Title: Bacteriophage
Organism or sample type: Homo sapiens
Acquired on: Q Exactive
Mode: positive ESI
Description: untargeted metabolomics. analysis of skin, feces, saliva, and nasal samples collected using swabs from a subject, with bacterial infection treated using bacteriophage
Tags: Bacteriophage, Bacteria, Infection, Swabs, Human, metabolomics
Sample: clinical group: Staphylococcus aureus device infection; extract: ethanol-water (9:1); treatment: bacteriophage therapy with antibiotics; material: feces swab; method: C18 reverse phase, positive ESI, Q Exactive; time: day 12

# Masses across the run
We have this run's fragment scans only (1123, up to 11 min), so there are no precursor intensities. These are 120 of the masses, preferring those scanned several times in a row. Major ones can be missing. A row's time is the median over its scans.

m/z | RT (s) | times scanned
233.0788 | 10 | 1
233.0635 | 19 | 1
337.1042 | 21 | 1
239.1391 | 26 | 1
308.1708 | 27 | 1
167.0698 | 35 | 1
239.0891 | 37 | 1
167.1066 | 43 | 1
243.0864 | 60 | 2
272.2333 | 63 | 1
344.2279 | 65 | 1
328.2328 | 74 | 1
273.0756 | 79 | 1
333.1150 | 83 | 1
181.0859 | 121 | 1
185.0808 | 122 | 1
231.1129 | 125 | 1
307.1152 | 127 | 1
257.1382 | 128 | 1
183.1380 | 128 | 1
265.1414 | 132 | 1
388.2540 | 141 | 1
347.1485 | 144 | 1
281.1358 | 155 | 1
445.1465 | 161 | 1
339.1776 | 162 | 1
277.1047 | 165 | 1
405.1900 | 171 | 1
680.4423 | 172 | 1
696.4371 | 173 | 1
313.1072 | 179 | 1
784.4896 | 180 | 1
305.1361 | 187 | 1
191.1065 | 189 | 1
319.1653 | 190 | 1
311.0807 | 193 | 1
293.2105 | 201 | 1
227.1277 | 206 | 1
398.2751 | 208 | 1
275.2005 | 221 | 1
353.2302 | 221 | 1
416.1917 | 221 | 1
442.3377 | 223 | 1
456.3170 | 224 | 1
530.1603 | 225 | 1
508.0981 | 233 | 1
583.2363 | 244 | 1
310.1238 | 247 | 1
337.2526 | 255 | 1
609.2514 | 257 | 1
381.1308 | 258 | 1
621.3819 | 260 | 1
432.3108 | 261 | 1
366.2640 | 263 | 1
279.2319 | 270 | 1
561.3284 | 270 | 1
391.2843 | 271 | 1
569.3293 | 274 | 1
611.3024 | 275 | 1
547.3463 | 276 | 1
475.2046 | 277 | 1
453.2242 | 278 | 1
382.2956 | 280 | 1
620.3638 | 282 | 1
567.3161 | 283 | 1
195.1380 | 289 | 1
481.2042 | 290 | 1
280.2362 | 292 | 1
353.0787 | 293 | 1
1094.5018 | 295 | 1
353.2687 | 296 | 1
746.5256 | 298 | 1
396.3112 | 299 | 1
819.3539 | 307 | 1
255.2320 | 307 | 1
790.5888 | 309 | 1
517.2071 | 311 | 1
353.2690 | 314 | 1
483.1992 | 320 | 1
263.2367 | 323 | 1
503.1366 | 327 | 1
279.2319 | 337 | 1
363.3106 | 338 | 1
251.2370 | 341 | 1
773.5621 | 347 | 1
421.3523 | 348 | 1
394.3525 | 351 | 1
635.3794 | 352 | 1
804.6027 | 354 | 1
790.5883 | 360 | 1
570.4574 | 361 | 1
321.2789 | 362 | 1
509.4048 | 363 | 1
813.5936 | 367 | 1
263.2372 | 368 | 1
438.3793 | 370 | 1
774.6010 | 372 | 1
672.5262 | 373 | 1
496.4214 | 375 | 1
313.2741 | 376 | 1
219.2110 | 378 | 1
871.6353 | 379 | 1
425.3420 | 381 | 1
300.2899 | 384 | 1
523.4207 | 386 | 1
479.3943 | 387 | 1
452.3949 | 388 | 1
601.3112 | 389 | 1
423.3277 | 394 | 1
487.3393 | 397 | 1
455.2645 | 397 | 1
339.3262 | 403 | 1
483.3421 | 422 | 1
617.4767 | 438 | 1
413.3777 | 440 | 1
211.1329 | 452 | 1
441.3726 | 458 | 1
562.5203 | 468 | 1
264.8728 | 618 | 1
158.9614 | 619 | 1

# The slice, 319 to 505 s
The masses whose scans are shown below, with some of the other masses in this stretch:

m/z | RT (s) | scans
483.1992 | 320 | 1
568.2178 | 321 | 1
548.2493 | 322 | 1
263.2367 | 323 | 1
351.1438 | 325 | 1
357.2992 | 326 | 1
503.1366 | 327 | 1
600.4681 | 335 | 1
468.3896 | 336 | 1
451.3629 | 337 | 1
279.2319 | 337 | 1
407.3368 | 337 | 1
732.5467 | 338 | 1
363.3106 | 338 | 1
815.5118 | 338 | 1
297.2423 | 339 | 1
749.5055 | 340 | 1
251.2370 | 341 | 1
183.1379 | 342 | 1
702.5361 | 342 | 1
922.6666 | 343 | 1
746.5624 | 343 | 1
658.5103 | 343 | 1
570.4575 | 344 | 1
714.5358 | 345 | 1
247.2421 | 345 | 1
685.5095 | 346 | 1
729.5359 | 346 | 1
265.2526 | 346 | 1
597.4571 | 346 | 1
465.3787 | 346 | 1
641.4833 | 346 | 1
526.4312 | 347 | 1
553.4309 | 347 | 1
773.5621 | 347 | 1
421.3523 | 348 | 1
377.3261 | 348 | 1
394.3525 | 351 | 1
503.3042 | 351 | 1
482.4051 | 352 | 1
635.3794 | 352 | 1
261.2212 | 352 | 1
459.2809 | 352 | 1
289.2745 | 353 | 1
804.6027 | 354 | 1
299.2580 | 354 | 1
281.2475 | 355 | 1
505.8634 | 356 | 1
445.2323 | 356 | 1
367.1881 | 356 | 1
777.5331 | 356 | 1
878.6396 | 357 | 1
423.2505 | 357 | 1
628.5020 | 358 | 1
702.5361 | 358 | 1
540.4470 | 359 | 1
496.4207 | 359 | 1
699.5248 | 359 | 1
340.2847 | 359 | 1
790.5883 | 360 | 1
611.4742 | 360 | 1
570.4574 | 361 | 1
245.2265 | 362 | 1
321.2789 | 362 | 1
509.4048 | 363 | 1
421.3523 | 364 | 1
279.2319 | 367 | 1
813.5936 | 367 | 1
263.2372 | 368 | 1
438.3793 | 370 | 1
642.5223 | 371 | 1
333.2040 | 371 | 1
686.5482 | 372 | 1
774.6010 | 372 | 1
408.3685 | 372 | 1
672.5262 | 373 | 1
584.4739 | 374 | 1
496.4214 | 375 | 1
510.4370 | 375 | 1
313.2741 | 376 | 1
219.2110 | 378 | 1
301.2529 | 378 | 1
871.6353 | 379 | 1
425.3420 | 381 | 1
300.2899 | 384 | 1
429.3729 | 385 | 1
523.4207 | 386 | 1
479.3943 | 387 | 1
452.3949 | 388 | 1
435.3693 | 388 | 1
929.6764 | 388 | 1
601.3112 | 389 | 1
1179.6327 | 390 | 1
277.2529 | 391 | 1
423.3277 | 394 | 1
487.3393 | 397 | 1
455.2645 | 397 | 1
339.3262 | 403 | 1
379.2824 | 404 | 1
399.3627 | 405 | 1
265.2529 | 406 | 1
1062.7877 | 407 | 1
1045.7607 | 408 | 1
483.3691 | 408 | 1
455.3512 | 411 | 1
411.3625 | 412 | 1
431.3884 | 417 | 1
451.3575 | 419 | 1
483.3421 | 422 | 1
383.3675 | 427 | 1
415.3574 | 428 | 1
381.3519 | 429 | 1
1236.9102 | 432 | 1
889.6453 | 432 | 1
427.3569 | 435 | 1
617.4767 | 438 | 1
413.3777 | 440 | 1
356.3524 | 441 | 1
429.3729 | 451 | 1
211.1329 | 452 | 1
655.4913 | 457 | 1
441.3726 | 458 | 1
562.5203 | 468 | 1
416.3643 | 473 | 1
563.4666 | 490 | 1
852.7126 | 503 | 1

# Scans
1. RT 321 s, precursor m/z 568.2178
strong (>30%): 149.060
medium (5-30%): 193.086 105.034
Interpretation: Ion C30H34NO10+, likely [M+NH4]+ of C30H30O10; structure open. (p = 0.99).
Annotated peaks:
  193.086: C11H13O3+
  149.060: C9H9O2+
  105.034: C7H5O+
Candidates for C30H30O10 [M+NH4]+, with the chance of each:
  O=C(OCCOCCOC(=O)c1ccccc1C(=O)OCCOCCOC(=O)c1ccccc1)c1ccccc1 (in silico): 0.19
  not listed: 0.81

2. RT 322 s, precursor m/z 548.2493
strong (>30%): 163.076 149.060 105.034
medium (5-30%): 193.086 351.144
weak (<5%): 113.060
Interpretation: Ion C28H38NO10+, likely [M+NH4]+ of C28H34O10; structure open. (p = 0.97). Class: Benzene and substituted derivatives.
Annotated peaks:
  351.144: C18H23O7+ loss of C10H15NO3
  193.086: C11H13O3+
  163.076: C10H11O2+
  149.060: C9H9O2+
  105.034: C7H5O+

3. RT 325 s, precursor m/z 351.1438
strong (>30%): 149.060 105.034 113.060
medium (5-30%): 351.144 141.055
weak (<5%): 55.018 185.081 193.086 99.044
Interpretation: C18H23O7+ fits the precursor's mass; [M+H]+ of C18H22O7. Structure not assigned.
Annotated peaks:
  351.144: precursor
  149.060: C9H9O2+
  141.055: C7H9O3+
  113.060: C6H9O2+
  105.034: C7H5O+

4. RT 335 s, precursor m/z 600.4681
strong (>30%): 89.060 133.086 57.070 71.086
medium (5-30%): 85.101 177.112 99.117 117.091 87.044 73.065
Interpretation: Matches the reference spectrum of Polidocanol. Formula C30H62O10, ion [M+NH4]+, structure CCCCCCCCCCCCOCCOCCOCCOCCOCCOCCOCCOCCOCCO. Chain isomers are possible. (Organic oxygen compounds > Organooxygen compounds).
Annotated peaks:
  177.112: C8H17O4+
  133.086: C6H13O3+
  117.091: C6H13O2+
  99.117: C7H15+
  89.060: C4H9O2+
  87.044: C4H7O2+
  85.101: C6H13+
  73.065: C4H9O+
  71.086: C5H11+
  57.070: C4H9+

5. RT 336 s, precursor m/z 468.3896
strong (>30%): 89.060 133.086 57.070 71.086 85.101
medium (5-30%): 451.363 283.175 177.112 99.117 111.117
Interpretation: Tentatively Hexaethylene glycol monododecyl ether, CCCCCCCCCCCCOCCOCCOCCOCCOCCOCCO or a related isomer (C24H50O7, [M+NH4]+). (p = 0.57). Class: Organooxygen compounds.
Annotated peaks:
  451.363: C24H51O7+ loss of NH3
  283.175: C12H27O7+ loss of C12H27N
  111.117: C8H15+
  99.117: C7H15+
  85.101: C6H13+
  71.086: C5H11+
  57.070: C4H9+

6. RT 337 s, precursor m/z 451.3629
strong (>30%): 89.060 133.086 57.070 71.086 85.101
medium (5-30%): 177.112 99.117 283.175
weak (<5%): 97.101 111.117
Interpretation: Comes out with scan 5, and together they fit one molecule, C24H50O7, as [M+NH4]+ there and [M+H]+ here. So this ion is probably C24H51O7+.
Annotated peaks:
  283.175: C12H27O7+ loss of C12H24
  111.117: C8H15+
  99.117: C7H15+
  97.101: C7H13+
  85.101: C6H13+
  71.086: C5H11+
  57.070: C4H9+

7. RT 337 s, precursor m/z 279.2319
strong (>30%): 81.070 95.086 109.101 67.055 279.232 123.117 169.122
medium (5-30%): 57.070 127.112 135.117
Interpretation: Ion formula C18H31O2+; adduct and structure open. (p = 1.00). Class: Fatty Acyls.
Annotated peaks:
  279.232: precursor
  169.122: C10H17O2+ loss of C8H14
  135.117: C10H15+ loss of C8H16O2
  127.112: C8H15O+ loss of C10H16O
  123.117: C9H15+ loss of C9H16O2
  109.101: C8H13+ loss of C10H18O2
  95.086: C7H11+ loss of C11H20O2
  81.070: C6H9+ loss of C12H22O2
  67.055: C5H7+
  57.070: C4H9+

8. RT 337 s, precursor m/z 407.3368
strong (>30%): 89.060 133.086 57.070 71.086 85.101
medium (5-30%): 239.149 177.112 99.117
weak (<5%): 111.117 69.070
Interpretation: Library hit: Laureth-5; C22H46O6; [M+H]+; CCCCCCCCCCCCOCCOCCOCCOCCOCCO. Branching and double-bond position are not determined by this spectrum. Compound class: Organic oxygen compounds > Organooxygen compounds.
Annotated peaks:
  239.149: C10H23O6+ loss of C12H24
  111.117: C8H15+
  99.117: C7H15+
  85.101: C6H13+
  71.086: C5H11+
  69.070: C5H9+
  57.070: C4H9+

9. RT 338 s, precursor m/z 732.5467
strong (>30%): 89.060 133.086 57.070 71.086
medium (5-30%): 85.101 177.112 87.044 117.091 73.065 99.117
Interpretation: Ion C36H78NO13+, likely [M+NH4]+ of C36H74O13; structure open. (p = 0.91). Class: Organooxygen compounds.
Annotated peaks:
  177.112: C8H17O4+
  133.086: C6H13O3+
  117.091: C6H13O2+
  99.117: C7H15+
  89.060: C4H9O2+
  87.044: C4H7O2+
  85.101: C6H13+
  73.065: C4H9O+
  71.086: C5H11+
  57.070: C4H9+
Candidates for C36H74O13 [M+NH4]+, with the chance of each:
  CCCCCCCCCCCCOCCOCCOCCOCCOCCOCCOCCOCCOCCOCCOCCOCCO: 0.46
  not listed: 0.54

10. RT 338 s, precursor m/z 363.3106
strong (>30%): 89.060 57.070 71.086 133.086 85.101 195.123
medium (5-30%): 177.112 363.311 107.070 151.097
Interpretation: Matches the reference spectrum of 3,6,9,12-Tetraoxatetracosan-1-ol. Formula C20H42O5, ion [M+H]+, structure CCCCCCCCCCCCOCCOCCOCCOCCO. Branching and double-bond position are not determined by this spectrum.
Annotated peaks:
  363.311: precursor
  195.123: C8H19O5+ loss of C12H24
  151.097: C6H15O4+
  107.070: C4H11O3+
  85.101: C6H13+
  71.086: C5H11+
  57.070: C4H9+

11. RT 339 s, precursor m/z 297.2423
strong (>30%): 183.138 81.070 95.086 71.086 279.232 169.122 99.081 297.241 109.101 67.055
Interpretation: Ion formula C18H33O3+; adduct and structure open. (p = 1.00).
Annotated peaks:
  297.241: precursor
  279.232: C18H31O2+ loss of H2O
  183.138: C11H19O2+ loss of C7H14O
  169.122: C10H17O2+ loss of C8H16O
  109.101: C8H13+ loss of C10H20O3
  99.081: C6H11O+ loss of C12H22O2
  95.086: C7H11+
  81.070: C6H9+
  71.086: C5H11+
  67.055: C5H7+

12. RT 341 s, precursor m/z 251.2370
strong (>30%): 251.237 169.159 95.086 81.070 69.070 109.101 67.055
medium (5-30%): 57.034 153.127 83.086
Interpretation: Ion formula C17H31O+; adduct and structure open. (p = 1.00). Class: Organooxygen compounds.
Annotated peaks:
  251.237: precursor
  169.159: C11H21O+ loss of C6H10
  153.127: C10H17O+ loss of C7H14
  109.101: C8H13+ loss of C9H18O
  95.086: C7H11+ loss of C10H20O
  83.086: C6H11+ loss of C11H20O
  81.070: C6H9+ loss of C11H22O
  69.070: C5H9+ loss of C12H22O
  67.055: C5H7+ loss of C12H24O
  57.034: C3H5O+ loss of C14H26

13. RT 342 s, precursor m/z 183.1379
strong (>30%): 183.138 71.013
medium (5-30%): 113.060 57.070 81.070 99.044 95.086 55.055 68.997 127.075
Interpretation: Ion formula C11H19O2+; adduct and structure open. (p = 1.00).
Annotated peaks:
  183.138: precursor
  127.075: C7H11O2+ loss of C4H8
  113.060: C6H9O2+ loss of C5H10
  99.044: C5H7O2+ loss of C6H12
  95.086: C7H11+ loss of C4H8O2
  81.070: C6H9+ loss of C5H10O2
  71.013: C3H3O2+ loss of C8H16
  68.997: C3HO2+ loss of C8H18
  57.070: C4H9+ loss of C7H10O2
  55.055: C4H7+ loss of C7H12O2

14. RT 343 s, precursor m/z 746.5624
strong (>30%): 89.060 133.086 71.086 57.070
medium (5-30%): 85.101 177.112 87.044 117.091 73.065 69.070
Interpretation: Ion C37H80NO13+, likely [M+NH4]+ of C37H76O13; structure open. (p = 0.98). Class: Organooxygen compounds.
Annotated peaks:
  177.112: C8H17O4+
  133.086: C6H13O3+
  117.091: C6H13O2+
  89.060: C4H9O2+
  87.044: C4H7O2+
  85.101: C6H13+
  73.065: C4H9O+
  71.086: C5H11+
  69.070: C5H9+
  57.070: C4H9+

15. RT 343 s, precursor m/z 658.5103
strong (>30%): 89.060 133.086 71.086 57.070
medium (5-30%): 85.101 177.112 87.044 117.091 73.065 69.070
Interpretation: Tentatively C13-Alcohol-10-ethoxylate, CCCCCCCCCCCCCOCCOCCOCCOCCOCCOCCOCCOCCOCCOCCO or a related isomer (C33H68O11, [M+NH4]+). (p = 0.53). Class: Organooxygen compounds.
Annotated peaks:
  177.112: C8H17O4+
  133.086: C6H13O3+
  117.091: C6H13O2+
  89.060: C4H9O2+
  87.044: C4H7O2+
  85.101: C6H13+
  73.065: C4H9O+
  71.086: C5H11+
  69.070: C5H9+
  57.070: C4H9+
Candidates for C33H68O11 [M+NH4]+, with the chance of each:
  C13-Alcohol-10-ethoxylate, CCCCCCCCCCCCCOCCOCCOCCOCCOCCOCCOCCOCCOCCOCCO: 0.38
  CC(C)CCCCCCCCCCOCCOCCOCCOCCOCCOCCOCCOCCOCCOCCO: 0.04
  not listed: 0.58

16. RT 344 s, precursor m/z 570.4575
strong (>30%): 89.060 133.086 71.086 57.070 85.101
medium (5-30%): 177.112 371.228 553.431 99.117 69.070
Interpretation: Tentatively CCCCCCCCCCCCCOCCOCCOCCOCCOCCOCCOCCOCCO or a related isomer (C29H60O9, [M+NH4]+). (p = 0.52). Class: Organooxygen compounds.
Annotated peaks:
  553.431: C29H61O9+ loss of NH3
  371.228: C16H35O9+ loss of C13H29N
  177.112: C8H17O4+
  133.086: C6H13O3+
  99.117: C7H15+
  89.060: C4H9O2+
  85.101: C6H13+
  71.086: C5H11+
  69.070: C5H9+
  57.070: C4H9+
Candidates for C29H60O9 [M+NH4]+, with the chance of each:
  CCCCCCCCCCCCCOCCOCCOCCOCCOCCOCCOCCOCCO: 0.41
  CC(C)CCCCCCCCCCOCCOCCOCCOCCOCCOCCOCCOCCO: 0.10
  not listed: 0.49

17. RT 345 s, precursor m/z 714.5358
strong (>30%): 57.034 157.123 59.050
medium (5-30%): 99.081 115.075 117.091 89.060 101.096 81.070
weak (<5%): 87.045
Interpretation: Best ion formula, uncertain: C36H76NO12+. (p = 0.57).
Annotated peaks:
  157.123: C9H17O2+
  117.091: C6H13O2+
  115.075: C6H11O2+
  101.096: C6H13O+
  99.081: C6H11O+
  89.060: C4H9O2+
  87.045: C4H7O2+
  81.070: C6H9+
  59.050: C3H7O+
  57.034: C3H5O+
Candidates for C36H72O12 [M+NH4]+, with the chance of each:
  C=CCOCC(C)OCC(C)OCC(C)OCC(C)OCC(C)OCC(C)OCC(C)OCC(C)OCC(C)OCC(C)OCC(C)O (in silico): 0.14
  not listed: 0.86

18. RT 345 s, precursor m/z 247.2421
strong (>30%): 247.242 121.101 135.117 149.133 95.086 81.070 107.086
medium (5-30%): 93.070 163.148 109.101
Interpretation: Ion formula C18H31+; adduct and structure open. (p = 1.00).
Annotated peaks:
  247.242: precursor
  163.148: C12H19+ loss of C6H12
  149.133: C11H17+ loss of C7H14
  135.117: C10H15+ loss of C8H16
  121.101: C9H13+ loss of C9H18
  109.101: C8H13+ loss of C10H18
  107.086: C8H11+ loss of C10H20
  95.086: C7H11+ loss of C11H20
  93.070: C7H9+ loss of C11H22
  81.070: C6H9+ loss of C12H22

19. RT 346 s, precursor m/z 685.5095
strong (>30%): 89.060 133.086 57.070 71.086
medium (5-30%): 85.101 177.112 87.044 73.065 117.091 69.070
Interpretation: Ion C35H73O12+, likely [M+H]+ of C35H72O12; structure open. (p = 0.99). Class: Organooxygen compounds.
Annotated peaks:
  177.112: C8H17O4+
  133.086: C6H13O3+
  117.091: C6H13O2+
  89.060: C4H9O2+
  87.044: C4H7O2+
  85.101: C6H13+
  73.065: C4H9O+
  71.086: C5H11+
  69.070: C5H9+
  57.070: C4H9+

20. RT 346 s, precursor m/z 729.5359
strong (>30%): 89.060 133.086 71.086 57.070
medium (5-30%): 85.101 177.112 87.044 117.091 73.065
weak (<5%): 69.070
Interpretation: Appears at about the same time as scan 14, and the two masses fit one molecule, C37H76O13, as [M+NH4]+ there and [M+H]+ here. So this ion is probably C37H77O13+.
Annotated peaks:
  177.112: C8H17O4+
  133.086: C6H13O3+
  117.091: C6H13O2+
  89.060: C4H9O2+
  87.044: C4H7O2+
  85.101: C6H13+
  73.065: C4H9O+
  71.086: C5H11+
  69.070: C5H9+
  57.070: C4H9+

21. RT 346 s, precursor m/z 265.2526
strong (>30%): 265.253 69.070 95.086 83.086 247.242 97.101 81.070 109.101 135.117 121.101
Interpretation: Ion formula C18H33O+; adduct and structure open. (p = 1.00). Class: Fatty Acyls.
Annotated peaks:
  265.253: precursor
  247.242: C18H31+ loss of H2O
  135.117: C10H15+ loss of C8H18O
  121.101: C9H13+ loss of C9H20O
  109.101: C8H13+ loss of C10H20O
  97.101: C7H13+ loss of C11H20O
  95.086: C7H11+ loss of C11H22O
  83.086: C6H11+ loss of C12H22O
  81.070: C6H9+ loss of C12H24O
  69.070: C5H9+ loss of C13H24O

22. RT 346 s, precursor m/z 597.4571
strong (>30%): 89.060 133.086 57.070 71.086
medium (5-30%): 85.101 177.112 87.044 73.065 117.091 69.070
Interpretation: Ion formula C31H65O10+; adduct and structure open. (p = 0.99). Class: Organooxygen compounds.
Annotated peaks:
  177.112: C8H17O4+
  133.086: C6H13O3+
  117.091: C6H13O2+
  89.060: C4H9O2+
  87.044: C4H7O2+
  85.101: C6H13+
  73.065: C4H9O+
  71.086: C5H11+
  69.070: C5H9+
  57.070: C4H9+

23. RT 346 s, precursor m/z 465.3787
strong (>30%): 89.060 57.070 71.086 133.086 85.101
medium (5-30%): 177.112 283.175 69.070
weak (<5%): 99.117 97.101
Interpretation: Ion C25H53O7+, likely [M+H]+ of C25H52O7; structure open. (p = 0.97). Class: Organooxygen compounds.
Annotated peaks:
  283.175: C12H27O7+ loss of C13H26
  99.117: C7H15+
  85.101: C6H13+
  71.086: C5H11+
  69.070: C5H9+
  57.070: C4H9+

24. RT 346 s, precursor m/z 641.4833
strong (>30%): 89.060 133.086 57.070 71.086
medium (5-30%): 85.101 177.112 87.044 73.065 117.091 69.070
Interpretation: Comes out with scan 15, and the two masses fit one molecule, C33H68O11, as [M+NH4]+ there and [M+H]+ here. So this ion is probably C33H69O11+.
Annotated peaks:
  177.112: C8H17O4+
  133.086: C6H13O3+
  117.091: C6H13O2+
  89.060: C4H9O2+
  87.044: C4H7O2+
  85.101: C6H13+
  73.065: C4H9O+
  71.086: C5H11+
  69.070: C5H9+
  57.070: C4H9+

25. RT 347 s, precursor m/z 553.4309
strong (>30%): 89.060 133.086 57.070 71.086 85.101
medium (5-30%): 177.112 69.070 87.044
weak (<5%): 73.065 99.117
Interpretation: Comes out with scan 16, and the two masses fit one molecule, C29H60O9, as [M+NH4]+ there and [M+H]+ here. That would make the ion C29H61O9+.
Annotated peaks:
  177.112: C8H17O4+
  133.086: C6H13O3+
  99.117: C7H15+
  89.060: C4H9O2+
  87.044: C4H7O2+
  85.101: C6H13+
  73.065: C4H9O+
  71.086: C5H11+
  69.070: C5H9+
  57.070: C4H9+

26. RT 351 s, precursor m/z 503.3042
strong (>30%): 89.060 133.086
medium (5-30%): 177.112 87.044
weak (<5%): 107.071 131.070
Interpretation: [M+H]+, C22H46O12, C(COCCOCCOCCOCCOCCO)OCCOCCOCCOCCOCCO, undecaethylene glycol [level 2]. (Organooxygen compounds).
Annotated peaks:
  177.112: C8H17O4+ (piece *CCOCCOCCOCCO)
  133.086: C6H13O3+ (piece *CCOCCOCCO)
  131.070: C6H11O3+
  107.071: C4H11O3+ (piece *OCCOCCO)
  89.060: C4H9O2+ (piece *CCOCCO)
  87.044: C4H7O2+

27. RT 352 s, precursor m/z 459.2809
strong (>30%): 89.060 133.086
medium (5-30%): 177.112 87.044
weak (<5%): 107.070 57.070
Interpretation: decaethylene glycol, OCCOCCOCCOCCOCCOCCOCCOCCOCCOCCO; C20H42O11, [M+H]+. No standard was run. (p = 0.91). Class: Organooxygen compounds.
Annotated peaks:
  177.112: C8H17O4+ (piece *CCOCCOCCOCCO)
  133.086: C6H13O3+ (piece *CCOCCOCCO)
  89.060: C4H9O2+ (piece *CCOCCO)
  87.044: C4H7O2+
Candidates for C20H42O11 [M+H]+, with the chance of each:
  decaethylene glycol, OCCOCCOCCOCCOCCOCCOCCOCCOCCOCCO: 0.91
  not listed: 0.09

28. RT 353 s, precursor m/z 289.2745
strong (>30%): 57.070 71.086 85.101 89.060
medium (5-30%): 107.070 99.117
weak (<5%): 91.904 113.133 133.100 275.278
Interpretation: Ion C17H37O3+, likely [M+H]+ of C17H36O3; structure open. (p = 0.99). Class: Organooxygen compounds.
Annotated peaks:
  107.070: C4H11O3+ loss of C13H26
  99.117: C7H15+ loss of C10H22O3
  85.101: C6H13+
  71.086: C5H11+
  57.070: C4H9+
Candidates for C17H36O3 [M+H]+, with the chance of each:
  2-(2-tridecoxyethoxy)ethanol, CCCCCCCCCCCCCOCCOCCO: 0.27
  not listed: 0.73

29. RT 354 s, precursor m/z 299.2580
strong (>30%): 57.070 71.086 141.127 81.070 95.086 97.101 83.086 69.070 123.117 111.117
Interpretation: Ion formula C18H35O3+; adduct and structure open. (p = 1.00). Class: Fatty Acyls.
Annotated peaks:
  141.127: C9H17O+ loss of C9H18O2
  123.117: C9H15+ loss of C9H20O3
  111.117: C8H15+ loss of C10H20O3
  97.101: C7H13+
  95.086: C7H11+
  83.086: C6H11+
  81.070: C6H9+
  71.086: C5H11+
  69.070: C5H9+
  57.070: C4H9+

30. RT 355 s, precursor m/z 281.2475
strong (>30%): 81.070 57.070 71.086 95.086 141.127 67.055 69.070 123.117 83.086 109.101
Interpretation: Ion formula C18H33O2+; adduct and structure open. (p = 1.00). Class: Fatty Acyls.
Annotated peaks:
  141.127: C9H17O+ loss of C9H16O
  123.117: C9H15+ loss of C9H18O2
  109.101: C8H13+ loss of C10H20O2
  95.086: C7H11+ loss of C11H22O2
  83.086: C6H11+ loss of C12H22O2
  81.070: C6H9+
  71.086: C5H11+
  69.070: C5H9+
  67.055: C5H7+
  57.070: C4H9+

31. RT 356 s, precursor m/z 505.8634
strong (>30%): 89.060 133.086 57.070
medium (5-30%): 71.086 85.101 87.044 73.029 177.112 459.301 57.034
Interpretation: Low-mass fragments fit 133.086 C6H13O3+, 89.060 C4H9O2+, 87.044 C4H7O2+, 85.101 C6H13+, 73.029 C3H5O2+, 71.086 C5H11+, 57.070 C4H9+, 57.034 C3H5O+. Often a marker: 133.086 (polyethylene glycol unit), 89.060 (polyethylene glycol unit); isomers are possible.

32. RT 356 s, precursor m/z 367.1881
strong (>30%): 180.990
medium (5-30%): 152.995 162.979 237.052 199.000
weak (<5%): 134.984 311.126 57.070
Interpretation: Ion C16H32O7P+, likely [M+H]+ of C16H31O7P; structure open. (p = 0.94). Class: Organic phosphonic acids and derivatives.
Annotated peaks:
  237.052: C8H14O6P+ loss of C8H18O
  199.000: C4H8O7P+ loss of C12H24
  180.990: C4H6O6P+ loss of C12H26O
  162.979: C4H4O5P+
  152.995: C3H6O5P+
Candidates for C16H31O7P [M+H]+, with the chance of each:
  CCCCOC(=O)CC(C(=O)O)P(=O)(OCCCC)OCCCC (in silico): 0.07
  CCCCOC(=O)CC(C(=O)OCCCC)P(=O)(OCC)OCC (in silico): 0.05
  not listed: 0.88

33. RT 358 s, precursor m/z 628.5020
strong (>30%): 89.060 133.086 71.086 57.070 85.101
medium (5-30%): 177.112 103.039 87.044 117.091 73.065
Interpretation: Level 3: related to the [M+NH4]+ ion of Polidocanol, CCCCCCCCCCCCOCCOCCOCCOCCOCCOCCOCCOCCOCCO, with +C2H4 (+28.0313 Da). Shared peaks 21, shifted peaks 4. That gives C32H66O10 ([M+NH4]+). Suggests C2H4 more (chain two carbons longer, or two methyls). The link is tentative.
Annotated peaks:
  177.112: C8H17O4+
  133.086: C6H13O3+
  117.091: C6H13O2+
  89.060: C4H9O2+
  87.044: C4H7O2+
  85.101: C6H13+
  73.065: C4H9O+
  71.086: C5H11+
  57.070: C4H9+

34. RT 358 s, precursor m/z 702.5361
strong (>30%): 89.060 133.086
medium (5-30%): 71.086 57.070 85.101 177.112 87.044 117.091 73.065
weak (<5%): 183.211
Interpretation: Ion C35H76NO12+, likely [M+NH4]+ of C35H72O12; structure open. (p = 0.96). Class: Organooxygen compounds.
Annotated peaks:
  183.211: C13H27+
  177.112: C8H17O4+
  133.086: C6H13O3+
  117.091: C6H13O2+
  89.060: C4H9O2+
  87.044: C4H7O2+
  85.101: C6H13+
  73.065: C4H9O+
  71.086: C5H11+
  57.070: C4H9+

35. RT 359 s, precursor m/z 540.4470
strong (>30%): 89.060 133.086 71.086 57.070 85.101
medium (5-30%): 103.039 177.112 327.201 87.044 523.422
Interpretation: Ion C28H62NO8+, likely [M+NH4]+ of C28H58O8; structure open. (p = 0.99). Class: Organooxygen compounds.
Annotated peaks:
  523.422: C28H59O8+ loss of NH3
  327.201: C14H31O8+
  103.039: C4H7O3+
  87.044: C4H7O2+
  85.101: C6H13+
  71.086: C5H11+
  57.070: C4H9+
Candidates for C28H58O8 [M+NH4]+, with the chance of each:
  CCCCCCCCCCCCCCOCCOCCOCCOCCOCCOCCOCCO: 0.48
  not listed: 0.52

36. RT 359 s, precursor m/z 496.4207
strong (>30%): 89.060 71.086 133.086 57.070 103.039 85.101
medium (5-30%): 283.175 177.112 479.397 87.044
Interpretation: Ion C26H58NO7+, likely [M+NH4]+ of C26H54O7; structure open. (p = 0.99). Class: Organooxygen compounds.
Annotated peaks:
  283.175: C12H27O7+
  103.039: C4H7O3+
  87.044: C4H7O2+
  85.101: C6H13+
  71.086: C5H11+
  57.070: C4H9+
Candidates for C26H54O7 [M+NH4]+, with the chance of each:
  3,6,9,12,15,18-Hexaoxadotriacontan-1-ol, CCCCCCCCCCCCCCOCCOCCOCCOCCOCCOCCO: 0.48
  not listed: 0.52

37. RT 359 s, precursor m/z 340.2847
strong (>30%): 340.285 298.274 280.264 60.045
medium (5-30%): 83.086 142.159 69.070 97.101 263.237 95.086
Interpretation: Ion C20H38NO3+, likely [M+H]+ of C20H37NO3; structure open. (p = 0.80). Class: Fatty Acyls.
Annotated peaks:
  340.285: precursor
  298.274: C18H36NO2+ loss of C2H2O
  280.264: C18H34NO+ loss of C2H4O2
  263.237: C18H31O+ loss of C2H7NO2
  142.159: C9H20N+ loss of C11H18O3
  97.101: C7H13+
  95.086: C7H11+
  83.086: C6H11+
  69.070: C5H9+
  60.045: C2H6NO+

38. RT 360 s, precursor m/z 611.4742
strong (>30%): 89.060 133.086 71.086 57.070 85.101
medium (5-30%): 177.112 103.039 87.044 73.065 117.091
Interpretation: Elutes with scan 33, and together they fit one molecule, C32H66O10, as [M+NH4]+ there and [M+H]+ here. Tentatively CCCCCCCCCCCCCCOCCOCCOCCOCCOCCOCCOCCOCCOCCO or a related isomer (C32H66O10, [M+H]+). (p = 0.56). Class: Organooxygen compounds.
Annotated peaks:
  177.112: C8H17O4+
  133.086: C6H13O3+
  117.091: C6H13O2+
  103.039: C4H7O3+
  89.060: C4H9O2+
  87.044: C4H7O2+
  85.101: C6H13+
  73.065: C4H9O+
  71.086: C5H11+
  57.070: C4H9+

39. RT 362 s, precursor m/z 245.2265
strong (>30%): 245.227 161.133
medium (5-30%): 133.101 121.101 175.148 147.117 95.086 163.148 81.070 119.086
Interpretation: Ion formula C18H29+; adduct and structure open. (p = 1.00).
Annotated peaks:
  245.227: precursor
  175.148: C13H19+ loss of C5H10
  163.148: C12H19+ loss of C6H10
  161.133: C12H17+ loss of C6H12
  147.117: C11H15+ loss of C7H14
  133.101: C10H13+ loss of C8H16
  121.101: C9H13+ loss of C9H16
  119.086: C9H11+ loss of C9H18
  95.086: C7H11+ loss of C11H18
  81.070: C6H9+ loss of C12H20

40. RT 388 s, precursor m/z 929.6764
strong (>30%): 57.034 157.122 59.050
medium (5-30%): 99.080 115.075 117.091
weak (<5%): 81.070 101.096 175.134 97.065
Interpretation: Low-mass fragments fit 157.122 C9H17O2+, 117.091 C6H13O2+, 115.075 C6H11O2+, 99.080 C6H11O+, 59.050 C3H7O+, 57.034 C3H5O+.

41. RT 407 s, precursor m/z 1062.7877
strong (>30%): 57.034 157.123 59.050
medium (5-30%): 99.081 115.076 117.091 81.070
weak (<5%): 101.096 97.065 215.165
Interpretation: Low-mass fragments fit 157.123 C9H17O2+, 117.091 C6H13O2+, 115.076 C6H11O2+, 99.081 C6H11O+, 81.070 C6H9+, 59.050 C3H7O+, 57.034 C3H5O+.

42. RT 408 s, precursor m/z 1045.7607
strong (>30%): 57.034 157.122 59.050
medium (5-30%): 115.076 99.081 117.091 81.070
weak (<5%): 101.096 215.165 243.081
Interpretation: Best ion formula, uncertain: C54H109O18+. (p = 0.66). Class: Organooxygen compounds.
Annotated peaks:
  215.165: C12H23O3+
  157.122: C9H17O2+
  117.091: C6H13O2+
  115.076: C6H11O2+
  101.096: C6H13O+
  99.081: C6H11O+
  81.070: C6H9+
  59.050: C3H7O+
  57.034: C3H5O+
Candidates, with the chance of each:
  C=CCOCC(C)OCC(C)OCC(C)OCC(C)OCC(C)OCC(C)OCC(C)OCC(C)O as [2M+H]+ (in silico): 0.06
  C=CCOC(C)COC(C)COC(C)COC(C)COC(C)COC(C)COC(C)COC(C)CO as [2M+H]+ (in silico): 0.05
  CC(O)COC(C)COC(C)COC(C)COC(C)COC(C)COC(C)COC(C)COC(C)COC(C)COC(C)COC(C)COC(C)COC(C)COC(C)COC(C)COC(C)COC(C)CO as [M+H-H2O]+: 0.04
  not listed: 0.85

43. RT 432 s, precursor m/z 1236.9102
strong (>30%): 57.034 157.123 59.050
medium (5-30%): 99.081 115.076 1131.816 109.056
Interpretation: Low-mass fragments fit 157.123 C9H17O2+, 115.076 C6H11O2+, 99.081 C6H11O+, 59.050 C3H7O+, 57.034 C3H5O+.

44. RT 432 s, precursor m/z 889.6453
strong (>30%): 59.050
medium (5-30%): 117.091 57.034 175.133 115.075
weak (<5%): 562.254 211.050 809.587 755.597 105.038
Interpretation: Tentatively CC(O)COC(C)COC(C)COC(C)COC(C)COC(C)COC(C)COC(C)COC(C)COC(C)COC(C)COC(C)COC(C)COC(C)COC(C)CO (C45H92O16, [M+H]+). (p = 0.64).
Annotated peaks:
  175.133: C9H19O3+
  117.091: C6H13O2+
  115.075: C6H11O2+
  59.050: C3H7O+
  57.034: C3H5O+
Candidates for C45H92O16 [M+H]+, with the chance of each:
  CC(O)COC(C)COC(C)COC(C)COC(C)COC(C)COC(C)COC(C)COC(C)COC(C)COC(C)COC(C)COC(C)COC(C)COC(C)CO: 0.64
  not listed: 0.36

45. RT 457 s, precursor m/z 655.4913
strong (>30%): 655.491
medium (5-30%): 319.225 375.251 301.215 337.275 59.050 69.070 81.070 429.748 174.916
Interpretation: Best ion formula, uncertain: C39H68NaO6+. (p = 0.71).
Annotated peaks:
  655.491: precursor
  375.251: C21H36NaO4+
  337.275: C21H37O3+
  319.225: C18H32NaO3+
  301.215: C18H30NaO2+
  81.070: C6H9+
  69.070: C5H9+
  59.050: C3H7O+

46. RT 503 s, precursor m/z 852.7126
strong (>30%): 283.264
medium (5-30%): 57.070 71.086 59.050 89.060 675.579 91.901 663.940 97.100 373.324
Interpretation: Low-mass fragments fit 89.060 C4H9O2+, 71.086 C5H11+, 59.050 C3H7O+, 57.070 C4H9+.

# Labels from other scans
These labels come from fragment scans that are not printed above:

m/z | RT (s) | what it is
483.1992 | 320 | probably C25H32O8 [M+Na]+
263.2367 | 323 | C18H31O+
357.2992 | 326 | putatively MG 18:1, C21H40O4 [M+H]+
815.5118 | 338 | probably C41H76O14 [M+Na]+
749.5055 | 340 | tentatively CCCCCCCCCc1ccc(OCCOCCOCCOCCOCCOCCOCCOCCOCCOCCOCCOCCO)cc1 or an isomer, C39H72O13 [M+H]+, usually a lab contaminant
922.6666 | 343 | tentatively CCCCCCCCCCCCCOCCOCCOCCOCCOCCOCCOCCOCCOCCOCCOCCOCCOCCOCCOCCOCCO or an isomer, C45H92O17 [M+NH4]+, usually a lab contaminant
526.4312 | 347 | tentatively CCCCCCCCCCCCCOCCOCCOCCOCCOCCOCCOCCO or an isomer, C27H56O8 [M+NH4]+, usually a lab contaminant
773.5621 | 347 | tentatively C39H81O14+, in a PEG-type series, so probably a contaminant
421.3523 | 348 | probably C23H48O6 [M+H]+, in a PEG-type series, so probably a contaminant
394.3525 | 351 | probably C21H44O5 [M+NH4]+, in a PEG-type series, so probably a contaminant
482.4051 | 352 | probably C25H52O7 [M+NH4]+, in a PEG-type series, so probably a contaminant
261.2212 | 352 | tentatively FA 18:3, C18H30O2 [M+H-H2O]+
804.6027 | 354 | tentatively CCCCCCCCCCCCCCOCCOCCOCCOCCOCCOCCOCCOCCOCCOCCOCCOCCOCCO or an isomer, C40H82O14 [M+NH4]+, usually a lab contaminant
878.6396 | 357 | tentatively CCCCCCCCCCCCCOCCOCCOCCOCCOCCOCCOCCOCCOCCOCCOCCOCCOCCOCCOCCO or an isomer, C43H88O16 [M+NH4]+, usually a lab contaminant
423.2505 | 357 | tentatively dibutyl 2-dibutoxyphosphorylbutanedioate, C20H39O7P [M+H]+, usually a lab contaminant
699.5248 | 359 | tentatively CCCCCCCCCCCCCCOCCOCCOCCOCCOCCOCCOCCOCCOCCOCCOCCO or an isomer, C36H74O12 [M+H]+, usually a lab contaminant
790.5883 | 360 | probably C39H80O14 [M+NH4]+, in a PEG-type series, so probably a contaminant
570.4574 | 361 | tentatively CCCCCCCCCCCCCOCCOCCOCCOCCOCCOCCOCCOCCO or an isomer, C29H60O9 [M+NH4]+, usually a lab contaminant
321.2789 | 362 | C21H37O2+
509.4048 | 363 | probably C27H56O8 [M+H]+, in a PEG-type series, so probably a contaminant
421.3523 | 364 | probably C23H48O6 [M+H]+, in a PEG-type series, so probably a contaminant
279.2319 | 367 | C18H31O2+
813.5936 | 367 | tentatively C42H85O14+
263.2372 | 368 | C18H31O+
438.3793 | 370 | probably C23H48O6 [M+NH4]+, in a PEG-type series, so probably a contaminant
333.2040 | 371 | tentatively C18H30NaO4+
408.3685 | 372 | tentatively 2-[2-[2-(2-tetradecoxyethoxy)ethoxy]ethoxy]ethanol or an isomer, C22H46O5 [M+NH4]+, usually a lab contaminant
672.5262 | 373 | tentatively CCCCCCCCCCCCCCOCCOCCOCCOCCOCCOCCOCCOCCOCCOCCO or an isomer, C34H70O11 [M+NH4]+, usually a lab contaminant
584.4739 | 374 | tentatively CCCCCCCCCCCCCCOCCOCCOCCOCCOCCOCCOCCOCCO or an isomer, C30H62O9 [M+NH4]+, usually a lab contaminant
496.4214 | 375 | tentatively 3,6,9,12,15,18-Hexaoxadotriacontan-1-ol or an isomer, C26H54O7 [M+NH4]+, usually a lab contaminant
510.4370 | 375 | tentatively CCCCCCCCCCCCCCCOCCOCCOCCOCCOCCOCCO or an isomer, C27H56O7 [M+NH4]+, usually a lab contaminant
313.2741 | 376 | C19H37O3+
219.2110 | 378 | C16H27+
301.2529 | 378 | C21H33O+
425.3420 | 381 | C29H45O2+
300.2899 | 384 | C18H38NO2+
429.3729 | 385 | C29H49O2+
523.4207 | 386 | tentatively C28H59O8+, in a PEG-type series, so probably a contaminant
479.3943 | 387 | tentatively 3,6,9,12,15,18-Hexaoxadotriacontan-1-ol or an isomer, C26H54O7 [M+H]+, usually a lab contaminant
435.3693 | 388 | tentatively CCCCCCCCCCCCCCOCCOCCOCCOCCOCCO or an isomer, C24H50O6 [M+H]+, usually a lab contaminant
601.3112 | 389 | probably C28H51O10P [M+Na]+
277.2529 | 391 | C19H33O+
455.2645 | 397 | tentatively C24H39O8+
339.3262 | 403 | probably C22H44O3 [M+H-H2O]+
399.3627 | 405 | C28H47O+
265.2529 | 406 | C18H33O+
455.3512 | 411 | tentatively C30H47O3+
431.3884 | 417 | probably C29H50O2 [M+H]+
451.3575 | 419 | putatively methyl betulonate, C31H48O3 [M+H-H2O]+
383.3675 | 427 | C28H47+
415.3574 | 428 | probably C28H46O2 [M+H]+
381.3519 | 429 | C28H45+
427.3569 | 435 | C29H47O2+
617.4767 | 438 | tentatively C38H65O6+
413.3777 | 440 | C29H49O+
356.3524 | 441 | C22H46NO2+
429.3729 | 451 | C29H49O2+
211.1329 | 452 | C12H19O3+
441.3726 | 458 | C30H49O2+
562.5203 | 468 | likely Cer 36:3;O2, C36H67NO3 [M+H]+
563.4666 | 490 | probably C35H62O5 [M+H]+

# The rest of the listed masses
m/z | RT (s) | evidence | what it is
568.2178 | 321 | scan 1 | probably C30H30O10 [M+NH4]+
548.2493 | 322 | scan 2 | probably C28H34O10 [M+NH4]+
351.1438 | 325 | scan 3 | probably C18H22O7 [M+H]+
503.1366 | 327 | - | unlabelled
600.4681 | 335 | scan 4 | putatively Polidocanol or an isomer, C30H62O10 [M+NH4]+, usually a lab contaminant
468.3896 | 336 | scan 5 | tentatively Hexaethylene glycol monododecyl ether or an isomer, C24H50O7 [M+NH4]+, usually a lab contaminant
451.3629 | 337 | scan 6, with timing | probably [M+H]+ of the molecule that gives 468.3896 (tentatively Hexaethylene glycol monododecyl ether or an isomer), usually a lab contaminant
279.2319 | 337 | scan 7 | C18H31O2+
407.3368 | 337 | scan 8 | putatively Laureth-5 or an isomer, C22H46O6 [M+H]+, usually a lab contaminant
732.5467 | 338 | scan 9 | probably C36H74O13 [M+NH4]+, in a PEG-type series, so probably a contaminant
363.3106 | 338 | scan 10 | putatively 3,6,9,12-Tetraoxatetracosan-1-ol or an isomer, C20H42O5 [M+H]+, usually a lab contaminant
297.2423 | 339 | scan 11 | C18H33O3+
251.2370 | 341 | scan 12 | C17H31O+
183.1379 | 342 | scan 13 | C11H19O2+
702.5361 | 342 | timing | probably [M+NH4]+ of the molecule that gives 685.5095 (C35H72O12), in a PEG-type series, so probably a contaminant
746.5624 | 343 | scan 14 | probably C37H76O13 [M+NH4]+, in a PEG-type series, so probably a contaminant
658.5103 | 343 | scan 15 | tentatively C13-Alcohol-10-ethoxylate or an isomer, C33H68O11 [M+NH4]+, usually a lab contaminant
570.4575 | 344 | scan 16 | tentatively CCCCCCCCCCCCCOCCOCCOCCOCCOCCOCCOCCOCCO or an isomer, C29H60O9 [M+NH4]+, usually a lab contaminant
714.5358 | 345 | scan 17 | tentatively C36H76NO12+
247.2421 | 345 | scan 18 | C18H31+
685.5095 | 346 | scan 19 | probably C35H72O12 [M+H]+, in a PEG-type series, so probably a contaminant
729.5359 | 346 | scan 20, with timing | probably [M+H]+ of the molecule that gives 746.5624 (C37H76O13), in a PEG-type series, so probably a contaminant
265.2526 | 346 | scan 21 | C18H33O+
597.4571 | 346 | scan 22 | C31H65O10+, in a PEG-type series, so probably a contaminant
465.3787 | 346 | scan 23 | probably C25H52O7 [M+H]+, in a PEG-type series, so probably a contaminant
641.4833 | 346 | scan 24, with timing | probably [M+H]+ of the molecule that gives 658.5103 (tentatively C13-Alcohol-10-ethoxylate or an isomer), usually a lab contaminant
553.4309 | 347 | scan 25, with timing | probably [M+H]+ of the molecule that gives 570.4575 (tentatively CCCCCCCCCCCCCOCCOCCOCCOCCOCCOCCOCCOCCO or an isomer), usually a lab contaminant
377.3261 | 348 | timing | probably [M+H]+ of the molecule that gives 394.3525 (C21H44O5), in a PEG-type series, so probably a contaminant
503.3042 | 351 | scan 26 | putatively undecaethylene glycol, C22H46O12 [M+H]+, usually a lab contaminant
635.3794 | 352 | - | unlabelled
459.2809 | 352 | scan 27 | decaethylene glycol, C20H42O11 [M+H]+, usually a lab contaminant
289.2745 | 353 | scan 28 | probably C17H36O3 [M+H]+, in a PEG-type series, so probably a contaminant
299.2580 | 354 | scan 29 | C18H35O3+
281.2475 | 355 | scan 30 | C18H33O2+
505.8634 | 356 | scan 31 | unlabelled
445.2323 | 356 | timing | probably [M+Na]+ of the molecule that gives 423.2505 (tentatively dibutyl 2-dibutoxyphosphorylbutanedioate), usually a lab contaminant
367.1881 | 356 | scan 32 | probably C16H31O7P [M+H]+
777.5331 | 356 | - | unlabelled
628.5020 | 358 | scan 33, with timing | probably [M+NH4]+ of the molecule that gives 611.4742 (tentatively CCCCCCCCCCCCCCOCCOCCOCCOCCOCCOCCOCCOCCOCCO or an isomer), usually a lab contaminant
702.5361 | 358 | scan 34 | probably C35H72O12 [M+NH4]+, in a PEG-type series, so probably a contaminant
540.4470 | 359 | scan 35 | probably C28H58O8 [M+NH4]+, in a PEG-type series, so probably a contaminant
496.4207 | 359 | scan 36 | probably C26H54O7 [M+NH4]+, in a PEG-type series, so probably a contaminant
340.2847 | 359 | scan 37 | probably C20H37NO3 [M+H]+
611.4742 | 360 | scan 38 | tentatively CCCCCCCCCCCCCCOCCOCCOCCOCCOCCOCCOCCOCCOCCO or an isomer, C32H66O10 [M+H]+, usually a lab contaminant
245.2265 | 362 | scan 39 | C18H29+
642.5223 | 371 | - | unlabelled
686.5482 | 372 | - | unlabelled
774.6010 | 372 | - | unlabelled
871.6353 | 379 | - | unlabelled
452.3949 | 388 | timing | probably [M+NH4]+ of the molecule that gives 435.3693 (tentatively CCCCCCCCCCCCCCOCCOCCOCCOCCOCCO or an isomer), usually a lab contaminant
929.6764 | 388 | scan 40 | unlabelled
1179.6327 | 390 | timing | probably [2M+Na]+ of the molecule that gives 601.3112 (C28H51O10P)
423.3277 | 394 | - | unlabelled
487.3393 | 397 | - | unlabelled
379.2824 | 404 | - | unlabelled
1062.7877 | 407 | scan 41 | unlabelled
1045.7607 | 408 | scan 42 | tentatively C54H109O18+
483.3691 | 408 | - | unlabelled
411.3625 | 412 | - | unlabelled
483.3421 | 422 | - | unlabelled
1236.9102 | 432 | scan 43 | unlabelled
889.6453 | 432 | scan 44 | tentatively CC(O)COC(C)COC(C)COC(C)COC(C)COC(C)COC(C)COC(C)COC(C)COC(C)COC(C)COC(C)COC(C)COC(C)COC(C)CO, C45H92O16 [M+H]+, usually a lab contaminant
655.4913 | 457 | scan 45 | tentatively C39H68NaO6+
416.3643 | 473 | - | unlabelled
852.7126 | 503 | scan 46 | unlabelled

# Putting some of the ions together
- At 336 s, 2 masses probably come from one molecule, tentatively Hexaethylene glycol monododecyl ether or an isomer (C24H50O7), usually a lab contaminant: 468.3896 [M+NH4]+ and 451.3629 [M+H]+.
- At 343 s, 2 masses probably come from one molecule, C37H76O13, in a PEG-type series, so probably a contaminant: 746.5624 [M+NH4]+ and 729.5359 [M+H]+.
- At 343 s, 2 masses probably come from one molecule, tentatively C13-Alcohol-10-ethoxylate or an isomer (C33H68O11), usually a lab contaminant: 658.5103 [M+NH4]+ and 641.4833 [M+H]+.
- At 344 s, 2 masses probably come from one molecule, tentatively CCCCCCCCCCCCCOCCOCCOCCOCCOCCOCCOCCOCCO or an isomer (C29H60O9), usually a lab contaminant: 570.4575 [M+NH4]+ and 553.4309 [M+H]+.
- At 346 s, 2 masses probably come from one molecule, C35H72O12, in a PEG-type series, so probably a contaminant: 685.5095 [M+H]+ and 702.5361 [M+NH4]+.
- At 351 s, 2 masses probably come from one molecule, C21H44O5, in a PEG-type series, so probably a contaminant: 394.3525 [M+NH4]+ and 377.3261 [M+H]+.
- At 357 s, 2 masses probably come from one molecule, tentatively dibutyl 2-dibutoxyphosphorylbutanedioate (C20H39O7P), usually a lab contaminant: 423.2505 [M+H]+ and 445.2323 [M+Na]+.
- At 360 s, 2 masses probably come from one molecule, tentatively CCCCCCCCCCCCCCOCCOCCOCCOCCOCCOCCOCCOCCOCCO or an isomer (C32H66O10), usually a lab contaminant: 611.4742 [M+H]+ and 628.5020 [M+NH4]+.
- At 388 s, 2 masses probably come from one molecule, tentatively CCCCCCCCCCCCCCOCCOCCOCCOCCOCCO or an isomer (C24H50O6), usually a lab contaminant: 435.3693 [M+H]+ and 452.3949 [M+NH4]+.
- At 389 s, 2 masses probably come from one molecule, C28H51O10P: 601.3112 [M+Na]+ and 1179.6327 [2M+Na]+.